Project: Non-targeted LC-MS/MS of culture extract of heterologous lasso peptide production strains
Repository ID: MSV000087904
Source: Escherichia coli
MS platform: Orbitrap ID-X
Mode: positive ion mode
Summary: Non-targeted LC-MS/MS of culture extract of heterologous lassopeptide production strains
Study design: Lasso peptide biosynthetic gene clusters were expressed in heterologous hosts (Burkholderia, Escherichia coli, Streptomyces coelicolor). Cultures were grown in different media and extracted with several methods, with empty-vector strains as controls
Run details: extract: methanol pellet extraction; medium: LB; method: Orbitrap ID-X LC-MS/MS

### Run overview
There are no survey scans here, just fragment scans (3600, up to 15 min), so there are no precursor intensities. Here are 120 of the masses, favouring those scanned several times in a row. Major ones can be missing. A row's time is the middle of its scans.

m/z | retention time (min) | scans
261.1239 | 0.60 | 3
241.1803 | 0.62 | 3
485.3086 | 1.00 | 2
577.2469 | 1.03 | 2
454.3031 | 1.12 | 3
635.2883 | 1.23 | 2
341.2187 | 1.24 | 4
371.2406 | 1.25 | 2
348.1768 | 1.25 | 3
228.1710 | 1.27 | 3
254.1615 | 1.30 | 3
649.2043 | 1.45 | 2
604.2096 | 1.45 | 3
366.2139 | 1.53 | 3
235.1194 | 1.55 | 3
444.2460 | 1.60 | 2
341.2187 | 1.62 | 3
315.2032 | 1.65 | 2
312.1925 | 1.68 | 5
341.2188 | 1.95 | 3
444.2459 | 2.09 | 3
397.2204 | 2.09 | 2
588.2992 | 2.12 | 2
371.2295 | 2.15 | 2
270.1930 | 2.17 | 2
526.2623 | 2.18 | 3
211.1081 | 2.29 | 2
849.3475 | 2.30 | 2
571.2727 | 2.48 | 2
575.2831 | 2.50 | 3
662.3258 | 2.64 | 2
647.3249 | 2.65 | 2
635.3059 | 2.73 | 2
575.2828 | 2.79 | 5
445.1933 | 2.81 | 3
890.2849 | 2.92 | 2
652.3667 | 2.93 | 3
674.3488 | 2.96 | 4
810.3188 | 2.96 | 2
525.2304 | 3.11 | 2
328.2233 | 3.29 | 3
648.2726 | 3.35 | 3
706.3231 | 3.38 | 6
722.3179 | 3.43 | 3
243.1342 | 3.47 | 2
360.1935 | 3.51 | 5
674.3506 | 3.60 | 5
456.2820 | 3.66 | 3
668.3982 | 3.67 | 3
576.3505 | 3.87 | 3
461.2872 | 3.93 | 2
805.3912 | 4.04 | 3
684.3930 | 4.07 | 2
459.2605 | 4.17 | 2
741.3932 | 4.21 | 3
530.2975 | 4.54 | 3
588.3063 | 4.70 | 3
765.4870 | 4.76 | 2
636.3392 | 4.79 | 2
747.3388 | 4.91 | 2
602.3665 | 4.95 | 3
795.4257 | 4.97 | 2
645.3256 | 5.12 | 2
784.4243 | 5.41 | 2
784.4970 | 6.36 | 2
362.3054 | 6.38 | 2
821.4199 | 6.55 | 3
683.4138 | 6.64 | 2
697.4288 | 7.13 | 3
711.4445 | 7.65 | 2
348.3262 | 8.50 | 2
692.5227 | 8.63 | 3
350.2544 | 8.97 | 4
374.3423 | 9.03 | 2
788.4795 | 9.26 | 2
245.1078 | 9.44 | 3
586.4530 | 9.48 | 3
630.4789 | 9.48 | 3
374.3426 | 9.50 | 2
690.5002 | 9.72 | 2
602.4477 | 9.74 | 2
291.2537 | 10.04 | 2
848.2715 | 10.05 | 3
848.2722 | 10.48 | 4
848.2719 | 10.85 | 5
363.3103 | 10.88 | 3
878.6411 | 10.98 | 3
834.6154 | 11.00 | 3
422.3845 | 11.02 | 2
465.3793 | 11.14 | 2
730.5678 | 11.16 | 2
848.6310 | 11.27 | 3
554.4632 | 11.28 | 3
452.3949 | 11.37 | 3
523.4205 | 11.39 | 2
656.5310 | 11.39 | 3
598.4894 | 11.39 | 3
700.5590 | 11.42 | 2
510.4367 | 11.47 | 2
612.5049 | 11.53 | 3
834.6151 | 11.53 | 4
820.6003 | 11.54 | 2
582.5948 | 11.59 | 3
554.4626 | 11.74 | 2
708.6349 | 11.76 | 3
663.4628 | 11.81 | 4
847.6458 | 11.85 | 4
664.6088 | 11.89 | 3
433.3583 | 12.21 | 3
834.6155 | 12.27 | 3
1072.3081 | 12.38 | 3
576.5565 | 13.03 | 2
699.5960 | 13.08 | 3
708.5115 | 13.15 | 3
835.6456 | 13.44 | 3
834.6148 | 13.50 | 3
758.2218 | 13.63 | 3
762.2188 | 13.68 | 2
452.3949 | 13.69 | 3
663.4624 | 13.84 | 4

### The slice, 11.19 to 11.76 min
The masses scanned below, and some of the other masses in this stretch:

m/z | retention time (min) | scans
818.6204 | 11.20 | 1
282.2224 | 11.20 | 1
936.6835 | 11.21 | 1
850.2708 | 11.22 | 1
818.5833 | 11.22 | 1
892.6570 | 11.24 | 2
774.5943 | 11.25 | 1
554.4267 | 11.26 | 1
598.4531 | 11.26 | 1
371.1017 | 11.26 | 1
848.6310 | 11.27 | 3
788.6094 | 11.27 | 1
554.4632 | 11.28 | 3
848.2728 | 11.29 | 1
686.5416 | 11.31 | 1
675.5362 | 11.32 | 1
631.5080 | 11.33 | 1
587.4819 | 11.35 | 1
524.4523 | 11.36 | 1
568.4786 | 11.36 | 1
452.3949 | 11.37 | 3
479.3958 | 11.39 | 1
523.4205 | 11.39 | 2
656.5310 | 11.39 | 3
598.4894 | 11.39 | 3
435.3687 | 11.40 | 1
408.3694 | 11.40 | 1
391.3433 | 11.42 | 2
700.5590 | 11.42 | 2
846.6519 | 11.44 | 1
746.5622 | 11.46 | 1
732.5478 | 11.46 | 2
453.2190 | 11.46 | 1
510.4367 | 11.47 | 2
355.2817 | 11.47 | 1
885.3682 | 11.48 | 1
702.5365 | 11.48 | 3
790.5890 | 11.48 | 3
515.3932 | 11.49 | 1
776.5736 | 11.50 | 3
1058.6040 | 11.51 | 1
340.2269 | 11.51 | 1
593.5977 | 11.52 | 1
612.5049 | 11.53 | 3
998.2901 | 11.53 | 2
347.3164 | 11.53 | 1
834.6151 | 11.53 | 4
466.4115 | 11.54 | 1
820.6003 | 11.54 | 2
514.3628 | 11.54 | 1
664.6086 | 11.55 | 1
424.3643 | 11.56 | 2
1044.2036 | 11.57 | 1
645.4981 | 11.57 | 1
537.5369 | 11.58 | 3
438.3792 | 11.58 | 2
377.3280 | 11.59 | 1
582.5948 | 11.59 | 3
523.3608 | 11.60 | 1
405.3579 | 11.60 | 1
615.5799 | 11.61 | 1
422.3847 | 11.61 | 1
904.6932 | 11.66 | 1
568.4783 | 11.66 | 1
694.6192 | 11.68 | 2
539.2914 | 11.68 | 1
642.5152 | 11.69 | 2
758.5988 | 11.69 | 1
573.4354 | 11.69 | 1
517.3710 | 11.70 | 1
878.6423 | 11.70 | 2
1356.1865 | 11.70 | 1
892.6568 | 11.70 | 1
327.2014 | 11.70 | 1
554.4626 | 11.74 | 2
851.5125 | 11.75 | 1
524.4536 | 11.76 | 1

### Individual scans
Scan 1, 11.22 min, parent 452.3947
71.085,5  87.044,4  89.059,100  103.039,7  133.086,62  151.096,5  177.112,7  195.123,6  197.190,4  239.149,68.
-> Likely CCCCCCCCCCCCCCOCCOCCOCCOCCOCCO or a close isomer (C24H50O6, [M+NH4]+). Class: Organooxygen compounds.
Assigned peaks:
- m/z 71.085 C5H11+
- m/z 87.044 C4H7O2+
- m/z 103.039 C4H7O3+
- m/z 151.096 C6H15O4+
- m/z 195.123 C8H19O5+
- m/z 197.190 C13H25O+
- m/z 239.149 C10H23O6+

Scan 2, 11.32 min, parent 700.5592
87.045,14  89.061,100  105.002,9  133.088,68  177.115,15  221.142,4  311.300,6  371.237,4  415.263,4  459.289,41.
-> Ion formula probably C36H78NO11+.

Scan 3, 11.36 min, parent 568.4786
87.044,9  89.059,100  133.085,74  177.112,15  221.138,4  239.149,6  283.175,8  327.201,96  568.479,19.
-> Likely formula C30H62O8 ([M+NH4]+, ion C30H66NO8+).
Possible structures for C30H62O8 [M+NH4]+ (probability):
- CCCCCCCCCCCCCCCCOCCOCCOCCOCCOCCOCCOCCO, p=43%
- CCCCCCCCC(CCCCCC)COCCOCCOCCOCCOCCOCCOCCO, p=4%
- other, p=53%
Assigned peaks:
- m/z 87.044 C4H7O2+
- m/z 239.149 C10H23O6+
- m/z 283.175 C12H27O7+
- m/z 327.201 C14H31O8+
- m/z 568.479 C30H66NO8+ (precursor)

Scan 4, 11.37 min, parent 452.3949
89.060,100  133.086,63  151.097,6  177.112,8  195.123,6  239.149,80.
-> Likely CCCCCCCCCCCCCCOCCOCCOCCOCCOCCO or a close isomer (C24H50O6, [M+NH4]+). Class: Organooxygen compounds.
Assigned peaks:
- m/z 151.097 C6H15O4+
- m/z 195.123 C8H19O5+
- m/z 239.149 C10H23O6+

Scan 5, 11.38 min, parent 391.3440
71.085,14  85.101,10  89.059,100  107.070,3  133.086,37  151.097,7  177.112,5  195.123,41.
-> Likely 2-[2-[2-(2-tetradecoxyethoxy)ethoxy]ethoxy]ethanol, CCCCCCCCCCCCCCOCCOCCOCCOCCO or a close isomer (C22H46O5, [M+H]+). Class: Organooxygen compounds.
Assigned peaks:
- m/z 71.085 C5H11+
- m/z 85.101 C6H13+
- m/z 151.097 C6H15O4+
- m/z 195.123 C8H19O5+

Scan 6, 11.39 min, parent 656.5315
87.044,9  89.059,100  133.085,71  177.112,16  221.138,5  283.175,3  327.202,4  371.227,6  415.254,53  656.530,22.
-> Likely formula C34H70O10 ([M+NH4]+, ion C34H74NO10+).
Possible structures for C34H70O10 [M+NH4]+ (probability):
- CCCCCCCCCCCCCCCCOCCOCCOCCOCCOCCOCCOCCOCCOCCO, p=36%
- other, p=64%
Assigned peaks:
- m/z 87.044 C4H7O2+
- m/z 327.202 C14H31O8+
- m/z 371.227 C16H35O9+
- m/z 415.254 C18H39O10+
- m/z 656.530 C34H74NO10+ (precursor)

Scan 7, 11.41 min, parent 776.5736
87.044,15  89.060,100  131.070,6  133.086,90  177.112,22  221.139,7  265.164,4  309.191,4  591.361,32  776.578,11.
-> Ion formula probably C38H82NO14+. Class: Organooxygen compounds.
Possible structures for C38H78O14 [M+NH4]+ (probability):
- CCCCCCCCCCCCOCCOCCOCCOCCOCCOCCOCCOCCOCCOCCOCCOCCOCCO, p=42%
- other, p=58%
Assigned peaks:
- m/z 87.044 C4H7O2+
- m/z 89.060 C4H9O2+
- m/z 131.070 C6H11O3+
- m/z 133.086 C6H13O3+
- m/z 177.112 C8H17O4+
- m/z 221.139 C10H21O5+
- m/z 776.578 C38H82NO14+ (precursor)

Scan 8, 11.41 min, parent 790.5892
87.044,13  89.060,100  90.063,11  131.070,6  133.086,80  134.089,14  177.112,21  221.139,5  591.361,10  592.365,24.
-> Ion formula probably C39H84NO14+. Class: Organooxygen compounds.
Possible structures for C39H80O14 [M+NH4]+ (probability):
- CCCCCCCCCCCCCOCCOCCOCCOCCOCCOCCOCCOCCOCCOCCOCCOCCOCCO, p=47%
- other, p=53%
Assigned peaks:
- m/z 87.044 C4H7O2+
- m/z 89.060 C4H9O2+
- m/z 131.070 C6H11O3+
- m/z 133.086 C6H13O3+
- m/z 177.112 C8H17O4+
- m/z 221.139 C10H21O5+
- m/z 591.361 C26H55O14+

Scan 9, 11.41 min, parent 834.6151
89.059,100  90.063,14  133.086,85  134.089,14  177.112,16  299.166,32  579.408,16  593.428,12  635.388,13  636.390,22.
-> Ion formula probably C41H88NO15+.
Assigned peaks:
- m/z 89.059 C4H9O2+
- m/z 133.086 C6H13O3+
- m/z 177.112 C8H17O4+
- m/z 299.166 C22H21N+•

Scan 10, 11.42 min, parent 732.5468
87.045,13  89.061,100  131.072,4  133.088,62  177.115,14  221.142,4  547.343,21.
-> Ion formula probably C36H78NO13+. This scan alone may not settle the call.

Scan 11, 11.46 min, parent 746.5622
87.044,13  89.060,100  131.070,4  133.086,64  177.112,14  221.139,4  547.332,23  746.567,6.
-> Ion formula probably C37H80NO13+. Class: Organooxygen compounds.
Possible structures for C37H76O13 [M+NH4]+ (probability):
- CCCCCCCCCCCCCOCCOCCOCCOCCOCCOCCOCCOCCOCCOCCOCCOCCO, p=16%
- CCCCCCCCCCCC(C)OCCOCCOCCOCCOCCOCCOCCOCCOCCOCCOCCOCCO (in silico), p=6%
- other, p=78%
Assigned peaks:
- m/z 87.044 C4H7O2+
- m/z 89.060 C4H9O2+
- m/z 133.086 C6H13O3+
- m/z 177.112 C8H17O4+
- m/z 547.332 C24H51O13+
- m/z 746.567 C37H80NO13+ (precursor)

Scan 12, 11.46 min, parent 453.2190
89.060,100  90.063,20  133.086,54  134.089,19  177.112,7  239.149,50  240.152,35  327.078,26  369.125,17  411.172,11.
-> Composition C27H34O4P+; not identified further.

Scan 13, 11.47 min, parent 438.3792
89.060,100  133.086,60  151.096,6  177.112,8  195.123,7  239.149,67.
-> Likely formula C23H48O6 ([M+NH4]+, ion C23H52NO6+). Class: Organooxygen compounds.
Possible structures for C23H48O6 [M+NH4]+ (probability):
- 2-[2-[2-[2-(2-tridecoxyethoxy)ethoxy]ethoxy]ethoxy]ethanol, CCCCCCCCCCCCCOCCOCCOCCOCCOCCO, p=20%
- CCCCCCCCCCCC(C)OCCOCCOCCOCCOCCO (in silico), p=11%
- other, p=69%
Assigned peaks:
- m/z 151.096 C6H15O4+
- m/z 195.123 C8H19O5+
- m/z 239.149 C10H23O6+

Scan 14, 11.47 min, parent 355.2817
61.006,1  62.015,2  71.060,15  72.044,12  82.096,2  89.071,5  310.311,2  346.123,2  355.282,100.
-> Likely siloxane background ion. This scan alone may not settle the call.

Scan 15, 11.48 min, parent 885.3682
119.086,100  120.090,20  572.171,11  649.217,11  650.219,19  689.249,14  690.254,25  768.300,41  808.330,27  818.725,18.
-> [M+H]+ of C53H58O8P2; best candidate, uncertain: CC(C)(c1ccccc1)c1ccc(OP2(=O)OCC3(CO2)COP(=O)(Oc2ccc(C(C)(C)c4ccccc4)cc2C(C)(C)c2ccccc2)OC3)c(C(C)(C)c2ccccc2)c1. This scan alone may not settle the call.
Possible structures for C53H58O8P2 [M+H]+ (probability):
- CC(C)(c1ccccc1)c1ccc(OP2(=O)OCC3(CO2)COP(=O)(Oc2ccc(C(C)(C)c4ccccc4)cc2C(C)(C)c2ccccc2)OC3)c(C(C)(C)c2ccccc2)c1, p=64%
- other, p=36%
Assigned peaks:
- m/z 119.086 C9H11+
- m/z 572.171 C29H34O8P2+•
- m/z 690.254 C45H39O5P+•
- m/z 808.330 C47H54O8P2+•

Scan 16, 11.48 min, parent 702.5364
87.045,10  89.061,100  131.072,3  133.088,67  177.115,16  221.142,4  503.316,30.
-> Ion formula probably C35H76NO12+.

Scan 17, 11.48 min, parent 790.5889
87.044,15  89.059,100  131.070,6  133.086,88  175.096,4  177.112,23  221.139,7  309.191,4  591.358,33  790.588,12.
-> Likely formula C39H80O14 ([M+NH4]+, ion C39H84NO14+). Class: Organooxygen compounds.
Assigned peaks:
- m/z 87.044 C4H7O2+
- m/z 89.059 C4H9O2+
- m/z 131.070 C6H11O3+
- m/z 133.086 C6H13O3+
- m/z 175.096 C8H15O4+
- m/z 177.112 C8H17O4+
- m/z 221.139 C10H21O5+
- m/z 591.358 C26H55O14+
- m/z 790.588 C39H84NO14+ (precursor)

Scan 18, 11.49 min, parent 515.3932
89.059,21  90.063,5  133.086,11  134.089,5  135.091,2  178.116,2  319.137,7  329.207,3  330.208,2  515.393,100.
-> Likely formula C27H56O7 ([M+Na]+, ion C27H56NaO7+). This ion alone may not settle the call.

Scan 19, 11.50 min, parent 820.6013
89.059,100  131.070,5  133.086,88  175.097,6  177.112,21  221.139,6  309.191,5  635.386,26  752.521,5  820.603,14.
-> Small ions: 133.086 C6H13O3+, 89.059 C4H9O2+. Commonly read as 133.086 (polyethylene glycol unit), 89.059 (polyethylene glycol unit), though other structures fit. Formula: undetermined. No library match.

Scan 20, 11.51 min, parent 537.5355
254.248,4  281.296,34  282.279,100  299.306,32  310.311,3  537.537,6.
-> Tentatively N-[2-(hexadecanoylamino)ethyl]hexadecanamide, CCCCCCCCCCCCCCCC(=O)NCCNC(=O)CCCCCCCCCCCCCCC or a related isomer (C34H68N2O2, [M+H]+). Class: Fatty Acyls.
Assigned peaks:
- m/z 254.248 C16H32NO+
- m/z 281.296 C18H37N2+
- m/z 282.279 C18H36NO+
- m/z 299.306 C18H39N2O+
- m/z 537.537 C34H69N2O2+ (precursor)

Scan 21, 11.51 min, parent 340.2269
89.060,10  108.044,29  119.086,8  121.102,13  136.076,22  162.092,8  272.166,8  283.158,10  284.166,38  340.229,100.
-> Likely formula C22H29NO2 ([M+H]+, ion C22H30NO2+).
Possible structures for C22H29NO2 [M+H]+ (probability):
- CCOc1ccc(N=C2C=C(C(C)(C)C)C(=O)C(C(C)(C)C)=C2)cc1 (in silico), p=17%
- other, p=83%
Assigned peaks:
- m/z 108.044 C6H6NO+
- m/z 119.086 C9H11+
- m/z 121.102 C9H13+
- m/z 136.076 C8H10NO+
- m/z 340.229 C22H30NO2+ (precursor)

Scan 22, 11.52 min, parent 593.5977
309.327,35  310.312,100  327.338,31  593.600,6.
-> Likely CCCCCCCCCCCCCCCCCC(=O)NCCNC(=O)CCCCCCCCCCCCCCCCC or a close isomer (C38H76N2O2, [M+H]+). Class: Fatty Acyls.
Assigned peaks:
- m/z 309.327 C20H41N2+
- m/z 310.312 C20H40NO+
- m/z 327.338 C20H43N2O+
- m/z 593.600 C38H77N2O2+ (precursor)

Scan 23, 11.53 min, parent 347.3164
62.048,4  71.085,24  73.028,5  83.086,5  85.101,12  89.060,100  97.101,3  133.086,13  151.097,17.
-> Tentatively 2-[2-(2-tetradecoxyethoxy)ethoxy]ethanol, CCCCCCCCCCCCCCOCCOCCOCCO or a related isomer (C20H42O4, [M+H]+). Class: Organooxygen compounds.
Assigned peaks:
- m/z 71.085 C5H11+
- m/z 73.028 C3H5O2+
- m/z 83.086 C6H11+
- m/z 85.101 C6H13+
- m/z 151.097 C6H15O4+

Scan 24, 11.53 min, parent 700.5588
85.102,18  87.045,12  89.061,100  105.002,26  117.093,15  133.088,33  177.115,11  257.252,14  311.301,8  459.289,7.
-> Ion formula probably C36H78NO11+.

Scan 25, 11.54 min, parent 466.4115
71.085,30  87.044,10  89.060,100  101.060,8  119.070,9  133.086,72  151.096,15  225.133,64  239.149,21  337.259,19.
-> Tentatively CCCCCCCCCCCCCCCOCCOCCOCCOCCOCCO or a related isomer (C25H52O6, [M+NH4]+).
Assigned peaks:
- m/z 71.085 C5H11+
- m/z 87.044 C4H7O2+
- m/z 101.060 C5H9O2+
- m/z 119.070 C5H11O3+
- m/z 151.096 C6H15O4+
- m/z 225.133 C9H21O6+
- m/z 239.149 C10H23O6+
- m/z 337.259 C17H37O6+

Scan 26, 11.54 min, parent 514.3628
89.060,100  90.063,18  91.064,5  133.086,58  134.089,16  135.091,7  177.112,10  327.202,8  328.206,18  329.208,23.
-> Small ions: 133.086 C6H13O3+, 89.060 C4H9O2+. Commonly read as 133.086 (polyethylene glycol unit), 89.060 (polyethylene glycol unit), though other structures fit. Formula: undetermined. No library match.

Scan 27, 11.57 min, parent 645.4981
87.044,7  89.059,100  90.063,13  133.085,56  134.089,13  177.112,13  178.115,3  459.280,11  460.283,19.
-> Likely formula C32H66O11 ([M+NH4]+, ion C32H70NO11+). The selected precursor is its M+1 isotope peak.

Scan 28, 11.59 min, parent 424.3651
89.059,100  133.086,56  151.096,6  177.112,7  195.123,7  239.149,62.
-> Likely Laureth-5, CCCCCCCCCCCCOCCOCCOCCOCCOCCO or a close isomer (C22H46O6, [M+NH4]+). Class: Organooxygen compounds.
Possible structures for C22H46O6 [M+NH4]+ (probability):
- Laureth-5, CCCCCCCCCCCCOCCOCCOCCOCCOCCO, p=24%
- CCCCCCCCCCC(C)OCCOCCOCCOCCOCCO, p=17%
- CCCCCCCCCC(CC)OCCOCCOCCOCCOCCO, p=9%
- CCCCCCCC(CCCC)OCCOCCOCCOCCOCCO, p=4%
- other, p=46%
Assigned peaks:
- m/z 151.096 C6H15O4+
- m/z 195.123 C8H19O5+
- m/z 239.149 C10H23O6+

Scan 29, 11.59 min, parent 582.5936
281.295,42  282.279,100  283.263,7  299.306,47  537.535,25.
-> Tentatively N-[2-(hexadecanoylamino)ethyl]octadecanamide, CCCCCCCCCCCCCCCCCC(=O)NCCNC(=O)CCCCCCCCCCCCCCC or a related isomer (C36H72N2O2, [M+NH4]+).
Assigned peaks:
- m/z 281.295 C18H37N2+
- m/z 282.279 C18H36NO+
- m/z 283.263 C18H35O2+
- m/z 299.306 C18H39N2O+
- m/z 537.535 C34H69N2O2+ (C2H7N lost)

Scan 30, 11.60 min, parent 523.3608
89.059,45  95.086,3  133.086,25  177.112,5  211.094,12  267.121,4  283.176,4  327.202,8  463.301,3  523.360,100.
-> Small ions: 95.086 C7H11+, 89.059 C4H9O2+. Commonly read as 89.059 (polyethylene glycol unit), though other structures fit. Formula: undetermined. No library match.

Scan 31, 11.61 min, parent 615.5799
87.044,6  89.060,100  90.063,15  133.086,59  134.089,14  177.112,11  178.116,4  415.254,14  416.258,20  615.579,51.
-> Tentatively CCCCCCCCCCCCCCCCCC(=O)NCCNC(=O)CCCCCCCCCCCCCCCCC or a related isomer (C38H76N2O2, [M+Na]+). This ion alone may not settle the call.
Assigned peaks:
- m/z 87.044 C4H7O2+
- m/z 615.579 C38H76N2NaO2+ (precursor)

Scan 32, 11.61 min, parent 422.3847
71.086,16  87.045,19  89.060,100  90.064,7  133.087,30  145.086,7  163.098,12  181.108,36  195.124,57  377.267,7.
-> Likely formula C23H48O5 ([M+NH4]+, ion C23H52NO5+). This scan alone may not settle the call.
Possible structures for C23H48O5 [M+NH4]+ (probability):
- 2-[2-[2-(2-pentadecoxyethoxy)ethoxy]ethoxy]ethanol, CCCCCCCCCCCCCCCOCCOCCOCCOCCO, p=39%
- other, p=61%
Assigned peaks:
- m/z 71.086 C5H11+
- m/z 87.045 C4H7O2+
- m/z 145.086 C7H13O3+

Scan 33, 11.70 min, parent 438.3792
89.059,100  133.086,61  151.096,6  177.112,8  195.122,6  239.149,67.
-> Likely formula C23H48O6 ([M+NH4]+, ion C23H52NO6+). Class: Organooxygen compounds.
Possible structures for C23H48O6 [M+NH4]+ (probability):
- 2-[2-[2-[2-(2-tridecoxyethoxy)ethoxy]ethoxy]ethoxy]ethanol, CCCCCCCCCCCCCOCCOCCOCCOCCOCCO, p=20%
- CCCCCCCCCCCC(C)OCCOCCOCCOCCOCCO (in silico), p=11%
- other, p=69%
Assigned peaks:
- m/z 151.096 C6H15O4+
- m/z 195.122 C8H19O5+
- m/z 239.149 C10H23O6+

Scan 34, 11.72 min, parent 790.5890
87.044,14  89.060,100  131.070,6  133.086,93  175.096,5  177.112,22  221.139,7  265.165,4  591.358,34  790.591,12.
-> Likely formula C39H80O14 ([M+NH4]+, ion C39H84NO14+). Class: Organooxygen compounds.
Assigned peaks:
- m/z 87.044 C4H7O2+
- m/z 89.060 C4H9O2+
- m/z 131.070 C6H11O3+
- m/z 133.086 C6H13O3+
- m/z 175.096 C8H15O4+
- m/z 177.112 C8H17O4+
- m/z 221.139 C10H21O5+
- m/z 591.358 C26H55O14+
- m/z 790.591 C39H84NO14+ (precursor)

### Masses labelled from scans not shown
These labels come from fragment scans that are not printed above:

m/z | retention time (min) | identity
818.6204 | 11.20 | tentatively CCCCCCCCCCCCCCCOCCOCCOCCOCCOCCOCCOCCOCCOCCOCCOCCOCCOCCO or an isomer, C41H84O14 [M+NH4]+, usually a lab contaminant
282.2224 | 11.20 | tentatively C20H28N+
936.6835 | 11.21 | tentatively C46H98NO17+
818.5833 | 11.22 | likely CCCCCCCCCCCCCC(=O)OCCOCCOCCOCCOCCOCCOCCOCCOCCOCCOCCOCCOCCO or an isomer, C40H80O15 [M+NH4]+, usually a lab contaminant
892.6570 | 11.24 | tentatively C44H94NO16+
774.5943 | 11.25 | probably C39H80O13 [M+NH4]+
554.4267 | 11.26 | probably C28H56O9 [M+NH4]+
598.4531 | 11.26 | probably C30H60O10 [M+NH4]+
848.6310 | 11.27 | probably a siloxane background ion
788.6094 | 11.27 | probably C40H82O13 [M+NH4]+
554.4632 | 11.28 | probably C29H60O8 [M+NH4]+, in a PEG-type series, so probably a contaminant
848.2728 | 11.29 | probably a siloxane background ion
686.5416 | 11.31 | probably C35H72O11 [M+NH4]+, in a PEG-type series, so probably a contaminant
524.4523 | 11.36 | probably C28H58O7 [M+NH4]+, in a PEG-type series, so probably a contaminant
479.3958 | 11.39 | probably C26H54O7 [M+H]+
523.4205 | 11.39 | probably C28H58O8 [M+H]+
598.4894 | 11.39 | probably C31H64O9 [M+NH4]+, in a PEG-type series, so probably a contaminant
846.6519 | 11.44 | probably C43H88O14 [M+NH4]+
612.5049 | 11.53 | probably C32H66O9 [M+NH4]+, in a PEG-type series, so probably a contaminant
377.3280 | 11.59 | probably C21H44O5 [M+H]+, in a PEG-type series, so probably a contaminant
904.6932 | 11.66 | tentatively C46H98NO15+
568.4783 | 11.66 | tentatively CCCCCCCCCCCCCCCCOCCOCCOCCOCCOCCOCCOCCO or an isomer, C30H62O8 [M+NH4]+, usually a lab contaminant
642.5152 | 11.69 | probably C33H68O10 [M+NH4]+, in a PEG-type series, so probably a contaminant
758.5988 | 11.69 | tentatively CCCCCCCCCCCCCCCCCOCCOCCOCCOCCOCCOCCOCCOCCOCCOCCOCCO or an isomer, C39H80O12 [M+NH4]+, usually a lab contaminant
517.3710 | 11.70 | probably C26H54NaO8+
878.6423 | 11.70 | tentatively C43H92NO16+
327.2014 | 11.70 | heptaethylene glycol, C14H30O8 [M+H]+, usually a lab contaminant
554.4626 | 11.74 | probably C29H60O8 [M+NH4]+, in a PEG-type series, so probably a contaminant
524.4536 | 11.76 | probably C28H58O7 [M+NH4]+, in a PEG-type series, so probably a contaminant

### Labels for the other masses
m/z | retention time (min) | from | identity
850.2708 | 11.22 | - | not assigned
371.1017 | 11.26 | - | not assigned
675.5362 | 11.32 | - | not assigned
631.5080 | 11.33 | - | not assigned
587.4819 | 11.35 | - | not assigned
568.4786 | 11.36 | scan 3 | probably C30H62O8 [M+NH4]+, in a PEG-type series, so probably a contaminant
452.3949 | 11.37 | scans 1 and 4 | likely CCCCCCCCCCCCCCOCCOCCOCCOCCOCCO or an isomer, C24H50O6 [M+NH4]+, usually a lab contaminant
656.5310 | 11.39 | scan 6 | probably C34H70O10 [M+NH4]+, in a PEG-type series, so probably a contaminant
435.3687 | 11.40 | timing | probably [M+H]+ of the molecule that gives 452.3949 (likely CCCCCCCCCCCCCCOCCOCCOCCOCCOCCO or an isomer), usually a lab contaminant
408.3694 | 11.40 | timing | probably [M+NH4]+ of the molecule that gives 391.3433 (C22H46O5), usually a lab contaminant
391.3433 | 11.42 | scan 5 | likely 2-[2-[2-(2-tetradecoxyethoxy)ethoxy]ethoxy]ethanol or an isomer, C22H46O5 [M+H]+, usually a lab contaminant
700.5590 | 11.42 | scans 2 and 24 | tentatively C36H78NO11+, in a PEG-type series, so probably a contaminant
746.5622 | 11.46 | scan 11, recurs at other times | tentatively C37H80NO13+ (perhaps background, or a peak's tail)
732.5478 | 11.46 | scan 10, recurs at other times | tentatively C36H78NO13+ (perhaps background, or a peak's tail)
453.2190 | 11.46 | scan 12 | probably C27H34O4P+
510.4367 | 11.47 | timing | probably [M+NH4]+ of the molecule that gives 515.3932 (C27H56O7)
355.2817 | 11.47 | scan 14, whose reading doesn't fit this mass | not assigned
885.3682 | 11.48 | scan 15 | tentatively CC(C)(c1ccccc1)c1ccc(OP2(=O)OCC3(CO2)COP(=O)(Oc2ccc(C(C)(C)c4ccccc4)cc2C(C)(C)c2ccccc2)OC3)c(C(C)(C)c2ccccc2)c1, C53H58O8P2 [M+H]+, usually a lab contaminant
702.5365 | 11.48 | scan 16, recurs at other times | tentatively C35H76NO12+ (perhaps background, or a peak's tail)
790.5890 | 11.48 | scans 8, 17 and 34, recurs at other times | probably C39H80O14 [M+NH4]+ (perhaps background, or a peak's tail)
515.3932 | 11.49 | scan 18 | probably C27H56O7 [M+Na]+
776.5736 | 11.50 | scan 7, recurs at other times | tentatively C38H82NO14+ (perhaps background, or a peak's tail)
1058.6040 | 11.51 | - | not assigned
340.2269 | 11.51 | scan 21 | probably C22H29NO2 [M+H]+
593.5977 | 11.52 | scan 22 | likely CCCCCCCCCCCCCCCCCC(=O)NCCNC(=O)CCCCCCCCCCCCCCCCC or an isomer, C38H76N2O2 [M+H]+, usually a lab contaminant
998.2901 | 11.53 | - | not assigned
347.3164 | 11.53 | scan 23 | tentatively 2-[2-(2-tetradecoxyethoxy)ethoxy]ethanol or an isomer, C20H42O4 [M+H]+, usually a lab contaminant
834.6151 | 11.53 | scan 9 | tentatively C41H88NO15+
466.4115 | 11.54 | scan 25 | tentatively CCCCCCCCCCCCCCCOCCOCCOCCOCCOCCO or an isomer, C25H52O6 [M+NH4]+, usually a lab contaminant
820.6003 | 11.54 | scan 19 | not assigned
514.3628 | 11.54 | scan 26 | not assigned
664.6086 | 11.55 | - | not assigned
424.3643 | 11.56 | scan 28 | likely Laureth-5 or an isomer, C22H46O6 [M+NH4]+, usually a lab contaminant
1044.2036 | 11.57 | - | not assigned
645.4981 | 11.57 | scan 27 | perhaps an isotope peak of C32H70NO11+
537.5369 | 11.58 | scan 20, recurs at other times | tentatively N-[2-(hexadecanoylamino)ethyl]hexadecanamide or an isomer, C34H68N2O2 [M+H]+, usually a lab contaminant (perhaps background, or a peak's tail)
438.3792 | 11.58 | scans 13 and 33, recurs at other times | probably C23H48O6 [M+NH4]+ (perhaps background, or a peak's tail)
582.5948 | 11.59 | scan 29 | tentatively N-[2-(hexadecanoylamino)ethyl]octadecanamide or an isomer, C36H72N2O2 [M+NH4]+, usually a lab contaminant
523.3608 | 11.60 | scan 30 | not assigned
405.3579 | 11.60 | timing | probably [M+H]+ of the molecule that gives 422.3847 (C23H48O5)
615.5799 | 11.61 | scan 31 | tentatively CCCCCCCCCCCCCCCCCC(=O)NCCNC(=O)CCCCCCCCCCCCCCCCC or an isomer, C38H76N2O2 [M+Na]+, usually a lab contaminant
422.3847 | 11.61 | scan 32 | probably C23H48O5 [M+NH4]+
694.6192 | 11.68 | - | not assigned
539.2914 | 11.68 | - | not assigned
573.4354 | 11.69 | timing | probably [M+Na]+ of the molecule that gives 568.4783 (tentatively CCCCCCCCCCCCCCCCOCCOCCOCCOCCOCCOCCOCCO or an isomer), usually a lab contaminant
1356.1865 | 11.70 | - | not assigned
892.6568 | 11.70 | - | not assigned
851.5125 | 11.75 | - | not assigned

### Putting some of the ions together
- At 11.37 min, 2 masses probably come from one molecule, likely CCCCCCCCCCCCCCOCCOCCOCCOCCOCCO or an isomer (C24H50O6), usually a lab contaminant: 452.3949 [M+NH4]+ and 435.3687 [M+H]+.
- At 11.42 min, 2 masses probably come from one molecule, likely 2-[2-[2-(2-tetradecoxyethoxy)ethoxy]ethoxy]ethanol or an isomer (C22H46O5), usually a lab contaminant: 391.3433 [M+H]+ and 408.3694 [M+NH4]+.
- At 11.49 min, 2 masses probably come from one molecule, C27H56O7: 515.3932 [M+Na]+ and 510.4367 [M+NH4]+.
- At 11.61 min, 2 masses probably come from one molecule, C23H48O5: 422.3847 [M+NH4]+ and 405.3579 [M+H]+.
- At 11.66 min, 2 masses probably come from one molecule, tentatively CCCCCCCCCCCCCCCCOCCOCCOCCOCCOCCOCCOCCO or an isomer (C30H62O8), usually a lab contaminant: 568.4783 [M+NH4]+ and 573.4354 [M+Na]+.